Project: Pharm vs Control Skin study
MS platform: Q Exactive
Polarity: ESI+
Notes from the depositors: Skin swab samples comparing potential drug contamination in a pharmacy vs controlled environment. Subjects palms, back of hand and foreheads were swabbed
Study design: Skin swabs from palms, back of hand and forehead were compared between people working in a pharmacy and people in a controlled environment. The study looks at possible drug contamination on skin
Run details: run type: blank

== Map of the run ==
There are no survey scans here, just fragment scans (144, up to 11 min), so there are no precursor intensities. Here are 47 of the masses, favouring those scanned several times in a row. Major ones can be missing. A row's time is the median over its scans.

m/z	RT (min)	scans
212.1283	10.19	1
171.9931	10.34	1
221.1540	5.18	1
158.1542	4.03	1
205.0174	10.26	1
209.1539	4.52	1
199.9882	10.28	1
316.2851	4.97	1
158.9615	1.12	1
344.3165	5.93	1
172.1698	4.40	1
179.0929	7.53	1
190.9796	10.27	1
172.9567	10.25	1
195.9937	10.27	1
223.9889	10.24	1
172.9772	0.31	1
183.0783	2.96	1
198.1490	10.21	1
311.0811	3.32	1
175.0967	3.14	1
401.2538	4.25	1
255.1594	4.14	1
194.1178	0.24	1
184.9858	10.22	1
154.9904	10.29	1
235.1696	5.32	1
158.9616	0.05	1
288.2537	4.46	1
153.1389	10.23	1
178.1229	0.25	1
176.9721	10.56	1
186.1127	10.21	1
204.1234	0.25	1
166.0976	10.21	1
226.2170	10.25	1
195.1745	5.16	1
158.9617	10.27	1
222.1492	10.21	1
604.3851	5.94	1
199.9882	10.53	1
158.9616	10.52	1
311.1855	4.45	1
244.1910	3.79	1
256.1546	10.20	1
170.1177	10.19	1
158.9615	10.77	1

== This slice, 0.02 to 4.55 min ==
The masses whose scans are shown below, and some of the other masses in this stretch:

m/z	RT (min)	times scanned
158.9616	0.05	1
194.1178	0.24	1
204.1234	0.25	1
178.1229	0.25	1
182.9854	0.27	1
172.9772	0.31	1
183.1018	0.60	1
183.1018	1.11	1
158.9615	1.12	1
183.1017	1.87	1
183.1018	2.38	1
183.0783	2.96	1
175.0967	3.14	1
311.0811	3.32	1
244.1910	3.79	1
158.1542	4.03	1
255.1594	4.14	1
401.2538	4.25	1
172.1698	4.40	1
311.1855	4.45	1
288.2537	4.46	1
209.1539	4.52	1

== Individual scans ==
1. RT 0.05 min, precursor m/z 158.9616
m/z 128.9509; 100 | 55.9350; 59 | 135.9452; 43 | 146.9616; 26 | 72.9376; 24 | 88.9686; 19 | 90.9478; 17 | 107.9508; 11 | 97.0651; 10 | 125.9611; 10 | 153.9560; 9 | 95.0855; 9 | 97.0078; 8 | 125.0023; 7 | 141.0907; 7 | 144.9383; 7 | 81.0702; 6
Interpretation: Reads as salt cluster ion. (p = 0.80)

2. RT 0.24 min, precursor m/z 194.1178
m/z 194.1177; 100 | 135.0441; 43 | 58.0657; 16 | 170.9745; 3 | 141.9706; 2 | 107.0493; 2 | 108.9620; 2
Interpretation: Tentatively (4-carboxyphenyl)methyl-trimethylazanium, C[N+](C)(C)Cc1ccc(C(=O)O)cc1 (C11H16NO2, [M]+). (p = 0.58).
Candidates for C11H16NO2 [M]+, with the chance of each:
  (4-carboxyphenyl)methyl-trimethylazanium, C[N+](C)(C)Cc1ccc(C(=O)O)cc1 (0.58)
  (3-carboxyphenyl)methyl-trimethylazanium, C[N+](C)(C)Cc1cccc(C(=O)O)c1 (0.06)
  none of these (0.36)
Annotated peaks:
  58.0657 C3H8N+
  107.0493 C7H7O+ (loss of C4H9NO)
  135.0441 C8H7O2+ (loss of C3H9N)
  194.1177 C11H16NO2+ precursor

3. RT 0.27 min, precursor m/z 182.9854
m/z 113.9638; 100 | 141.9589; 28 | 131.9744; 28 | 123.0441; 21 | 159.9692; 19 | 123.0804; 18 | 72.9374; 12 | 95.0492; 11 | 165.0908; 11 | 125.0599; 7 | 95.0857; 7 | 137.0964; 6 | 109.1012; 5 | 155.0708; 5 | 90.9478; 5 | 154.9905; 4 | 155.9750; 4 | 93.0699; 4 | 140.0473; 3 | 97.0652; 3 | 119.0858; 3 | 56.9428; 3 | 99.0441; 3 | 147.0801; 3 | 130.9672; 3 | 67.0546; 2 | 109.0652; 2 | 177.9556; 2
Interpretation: Reads as iron adduct ion (FeC5H7N2O2+). (p = 0.93)

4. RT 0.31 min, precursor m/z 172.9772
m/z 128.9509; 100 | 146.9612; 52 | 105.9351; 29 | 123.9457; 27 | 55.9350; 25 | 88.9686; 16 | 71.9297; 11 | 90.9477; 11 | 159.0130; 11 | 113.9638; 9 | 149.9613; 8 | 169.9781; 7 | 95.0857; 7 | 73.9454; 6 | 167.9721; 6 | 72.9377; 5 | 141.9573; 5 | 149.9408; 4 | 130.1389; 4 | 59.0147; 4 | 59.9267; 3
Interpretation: Reads as inorganic or metal-containing ion. (p = 0.80)

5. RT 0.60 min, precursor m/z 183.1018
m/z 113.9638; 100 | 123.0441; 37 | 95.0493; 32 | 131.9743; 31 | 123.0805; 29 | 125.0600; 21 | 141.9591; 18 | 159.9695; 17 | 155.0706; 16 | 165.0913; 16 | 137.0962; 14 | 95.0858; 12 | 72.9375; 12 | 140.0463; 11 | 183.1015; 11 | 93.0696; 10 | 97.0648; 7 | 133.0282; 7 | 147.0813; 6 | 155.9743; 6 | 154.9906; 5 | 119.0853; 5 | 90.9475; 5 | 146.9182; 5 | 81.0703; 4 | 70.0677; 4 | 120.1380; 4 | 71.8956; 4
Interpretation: Ion C10H15O3+, likely [M+H]+ of C10H14O3; structure open. (p = 0.82).
Annotated peaks:
  81.0703 C6H9+
  93.0696 C7H9+ (loss of C3H6O3)
  95.0493 C6H7O+ (loss of C4H8O2)
  95.0858 C7H11+ (loss of C3H4O3)
  97.0648 C6H9O+ (loss of C4H6O2)
  119.0853 C9H11+ (loss of CH2O2 + H2O)
  123.0441 C7H7O2+ (loss of C3H8O)
  123.0805 C8H11O+ (loss of C2H4O2)
  125.0600 C7H9O2+ (loss of C3H6O)
  137.0962 C9H13O+ (loss of CH2O2)
  140.0463 C7H8O3+•
  147.0813 C10H11O+ (loss of 2 H2O)
  155.0706 C8H11O3+ (loss of C2H4)
  165.0913 C10H13O2+ (loss of H2O)
  183.1015 C10H15O3+ precursor

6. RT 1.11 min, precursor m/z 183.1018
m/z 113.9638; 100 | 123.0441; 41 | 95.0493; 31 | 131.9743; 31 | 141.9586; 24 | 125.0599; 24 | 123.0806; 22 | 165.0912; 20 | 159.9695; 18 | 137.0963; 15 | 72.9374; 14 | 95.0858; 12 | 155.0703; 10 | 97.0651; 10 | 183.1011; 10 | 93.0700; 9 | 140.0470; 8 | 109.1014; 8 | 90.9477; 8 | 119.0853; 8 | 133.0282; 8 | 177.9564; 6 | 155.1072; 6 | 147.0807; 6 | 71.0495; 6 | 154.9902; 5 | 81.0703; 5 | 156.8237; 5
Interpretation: Ion C10H15O3+, likely [M+H]+ of C10H14O3; structure open. Some main peaks are unassigned, so the spectrum may be mixed.

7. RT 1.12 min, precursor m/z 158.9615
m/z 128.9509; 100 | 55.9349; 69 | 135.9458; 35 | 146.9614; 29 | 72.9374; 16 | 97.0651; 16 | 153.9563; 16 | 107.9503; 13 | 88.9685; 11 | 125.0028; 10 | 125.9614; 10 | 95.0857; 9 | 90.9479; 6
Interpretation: Reads as salt cluster ion. (p = 0.80)

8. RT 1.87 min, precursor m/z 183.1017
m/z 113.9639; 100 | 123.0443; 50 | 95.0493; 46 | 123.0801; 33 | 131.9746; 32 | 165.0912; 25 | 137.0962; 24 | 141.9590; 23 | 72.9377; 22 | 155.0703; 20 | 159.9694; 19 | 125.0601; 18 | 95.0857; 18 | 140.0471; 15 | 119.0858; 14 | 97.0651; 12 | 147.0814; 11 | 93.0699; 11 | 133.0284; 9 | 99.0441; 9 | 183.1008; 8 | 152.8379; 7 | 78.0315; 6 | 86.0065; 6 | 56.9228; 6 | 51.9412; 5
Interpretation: Ion C10H15O3+, likely [M+H]+ of C10H14O3; structure open. (p = 0.81).
Annotated peaks:
  93.0699 C7H9+ (loss of C3H6O3)
  95.0493 C6H7O+ (loss of C4H8O2)
  95.0857 C7H11+ (loss of C3H4O3)
  97.0651 C6H9O+ (loss of C4H6O2)
  99.0441 C5H7O2+ (loss of C5H8O)
  119.0858 C9H11+ (loss of CH2O2 + H2O)
  123.0443 C7H7O2+ (loss of C3H8O)
  123.0801 C8H11O+ (loss of C2H4O2)
  125.0601 C7H9O2+ (loss of C3H6O)
  137.0962 C9H13O+ (loss of CH2O2)
  140.0471 C7H8O3+•
  147.0814 C10H11O+ (loss of 2 H2O)
  155.0703 C8H11O3+ (loss of C2H4)
  165.0912 C10H13O2+ (loss of H2O)
  183.1008 C10H15O3+ precursor

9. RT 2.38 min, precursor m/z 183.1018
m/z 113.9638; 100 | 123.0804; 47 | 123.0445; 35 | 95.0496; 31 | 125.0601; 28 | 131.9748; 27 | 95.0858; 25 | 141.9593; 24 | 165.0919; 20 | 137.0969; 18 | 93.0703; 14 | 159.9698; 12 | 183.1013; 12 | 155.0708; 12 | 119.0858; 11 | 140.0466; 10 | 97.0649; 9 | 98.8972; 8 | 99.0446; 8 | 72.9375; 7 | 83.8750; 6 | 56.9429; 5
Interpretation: Ion C10H15O3+, likely [M+H]+ of C10H14O3; structure open. (p = 0.81).
Annotated peaks:
  93.0703 C7H9+ (loss of C3H6O3)
  95.0496 C6H7O+ (loss of C4H8O2)
  95.0858 C7H11+ (loss of C3H4O3)
  97.0649 C6H9O+ (loss of C4H6O2)
  99.0446 C5H7O2+ (loss of C5H8O)
  119.0858 C9H11+ (loss of CH2O2 + H2O)
  123.0445 C7H7O2+ (loss of C3H8O)
  123.0804 C8H11O+ (loss of C2H4O2)
  125.0601 C7H9O2+ (loss of C3H6O)
  137.0969 C9H13O+ (loss of CH2O2)
  140.0466 C7H8O3+•
  155.0708 C8H11O3+ (loss of C2H4)
  165.0919 C10H13O2+ (loss of H2O)
  183.1013 C10H15O3+ precursor

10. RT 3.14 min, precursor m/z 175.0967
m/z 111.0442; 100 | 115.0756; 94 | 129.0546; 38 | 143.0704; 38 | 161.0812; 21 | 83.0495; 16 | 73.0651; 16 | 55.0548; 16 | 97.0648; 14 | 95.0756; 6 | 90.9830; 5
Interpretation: Likely Dimethyl adipate, COC(=O)CCCCC(=O)OC (C8H14O4, [M+H]+). (p = 0.76). Likely class: Fatty Acyls.
Candidates for C8H14O4 [M+H]+, with the chance of each:
  Dimethyl adipate, COC(=O)CCCCC(=O)OC (0.76)
  none of these (0.24)
Annotated peaks:
  55.0548 C4H7+
  73.0651 C4H9O+
  83.0495 C5H7O+ (loss of C3H8O3)
  97.0648 C6H9O+ (loss of C2H6O3)
  111.0442 C6H7O2+
  115.0756 C6H11O2+ (loss of C2H4O2)
  129.0546 C6H9O3+ (loss of C2H6O)
  143.0704 C7H11O3+ (loss of CH4O)
  161.0812 C7H13O4+ (loss of CH2)

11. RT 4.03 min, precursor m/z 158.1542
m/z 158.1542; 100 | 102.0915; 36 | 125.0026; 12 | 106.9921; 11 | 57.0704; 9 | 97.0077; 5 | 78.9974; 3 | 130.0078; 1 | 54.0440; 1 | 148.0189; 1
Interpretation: Ion C9H20NO+, likely [M+H]+ of C9H19NO; structure open. (p = 0.83).
Annotated peaks:
  57.0704 C4H9+
  102.0915 C5H12NO+ (loss of C4H8)
  158.1542 C9H20NO+ precursor

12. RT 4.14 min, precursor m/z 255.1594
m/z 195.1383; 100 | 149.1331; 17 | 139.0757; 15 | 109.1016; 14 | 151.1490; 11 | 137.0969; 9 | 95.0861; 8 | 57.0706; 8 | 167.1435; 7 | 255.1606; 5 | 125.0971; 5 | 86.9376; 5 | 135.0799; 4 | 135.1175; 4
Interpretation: Ion C14H23O4+, likely [M+H]+ of C14H22O4; structure open. (p = 0.90).
Annotated peaks:
  57.0706 C4H9+
  95.0861 C7H11+
  109.1016 C8H13+
  125.0971 C8H13O+
  135.0799 C9H11O+
  137.0969 C9H13O+
  139.0757 C8H11O2+
  149.1331 C11H17+
  151.1490 C11H19+
  167.1435 C11H19O+ (loss of C3H4O3)
  195.1383 C12H19O2+ (loss of C2H4O2)
  255.1606 C14H23O4+ precursor

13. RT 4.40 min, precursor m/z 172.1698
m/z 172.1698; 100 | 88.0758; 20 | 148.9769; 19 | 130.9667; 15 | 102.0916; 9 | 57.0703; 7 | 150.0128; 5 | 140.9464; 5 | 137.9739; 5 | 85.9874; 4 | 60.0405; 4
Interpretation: Ion C10H22NO+, likely [M+H]+ of C10H21NO; structure open.

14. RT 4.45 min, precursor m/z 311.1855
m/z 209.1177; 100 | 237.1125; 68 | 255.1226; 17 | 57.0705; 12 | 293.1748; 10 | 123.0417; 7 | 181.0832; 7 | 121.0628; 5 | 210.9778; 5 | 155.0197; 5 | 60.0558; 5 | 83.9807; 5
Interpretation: Ion C17H27O5+, likely [M+H]+ of C17H26O5; structure open. (p = 0.81).
Annotated peaks:
  57.0705 C4H9+
  209.1177 C12H17O3+
  237.1125 C13H17O4+ (loss of C4H10O)
  255.1226 C13H19O5+ (loss of C4H8)
  293.1748 C17H25O4+ (loss of H2O)

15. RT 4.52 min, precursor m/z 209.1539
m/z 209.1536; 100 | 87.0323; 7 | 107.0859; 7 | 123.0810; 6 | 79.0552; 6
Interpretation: Ion C13H21O2+, likely [M+H]+ of C13H20O2; structure open. (p = 0.79).
Candidates for C13H20O2 [M+H]+, with the chance of each:
  COC=C1CC2CCC1(C)C(=O)C2(C)C (0.22)
  2,3-diethyl-4-methoxy-6,6-dimethylcyclohexa-2,4-dien-1-one, CCC1=C(CC)C(OC)=CC(C)(C)C1=O (0.08)
  2-[(2,5-dimethylcyclopenta-1,4-dien-1-yl)methoxy]oxane, CC1=CCC(C)=C1COC1CCCCO1 (0.06)
  none of these (0.64)
Annotated peaks:
  79.0552 C6H7+
  107.0859 C8H11+
  123.0810 C8H11O+ (loss of C5H10O)
  209.1536 C13H21O2+ precursor

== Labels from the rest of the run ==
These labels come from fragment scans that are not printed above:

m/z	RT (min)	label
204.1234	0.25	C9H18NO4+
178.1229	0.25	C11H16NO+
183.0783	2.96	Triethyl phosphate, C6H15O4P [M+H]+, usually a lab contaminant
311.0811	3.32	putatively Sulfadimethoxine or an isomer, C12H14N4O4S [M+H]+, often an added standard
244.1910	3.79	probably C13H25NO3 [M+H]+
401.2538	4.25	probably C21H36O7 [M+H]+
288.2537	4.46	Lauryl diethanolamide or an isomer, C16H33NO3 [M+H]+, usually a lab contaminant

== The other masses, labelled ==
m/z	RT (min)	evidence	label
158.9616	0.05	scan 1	probably a salt cluster ion
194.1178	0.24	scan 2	tentatively (4-carboxyphenyl)methyl-trimethylazanium, C11H16NO2 [M]+, usually a lab contaminant
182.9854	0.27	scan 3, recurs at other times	probably an iron adduct ion (perhaps background, or a peak's tail)
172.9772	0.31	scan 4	probably an inorganic or metal-containing ion
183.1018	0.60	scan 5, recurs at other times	probably C10H14O3 [M+H]+ (perhaps background, or a peak's tail)
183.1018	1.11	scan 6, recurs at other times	probably C10H14O3 [M+H]+ (the spectrum may be mixed) (perhaps background, or a peak's tail)
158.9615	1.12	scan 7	probably a salt cluster ion
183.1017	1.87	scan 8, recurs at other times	probably C10H14O3 [M+H]+ (perhaps background, or a peak's tail)
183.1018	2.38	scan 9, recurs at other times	probably C10H14O3 [M+H]+ (perhaps background, or a peak's tail)
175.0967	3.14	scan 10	likely Dimethyl adipate, C8H14O4 [M+H]+, usually a lab contaminant
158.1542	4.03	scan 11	probably C9H19NO [M+H]+
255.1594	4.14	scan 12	probably C14H22O4 [M+H]+
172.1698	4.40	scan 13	probably C10H21NO [M+H]+
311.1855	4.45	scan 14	probably C17H26O5 [M+H]+
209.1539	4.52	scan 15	probably C13H20O2 [M+H]+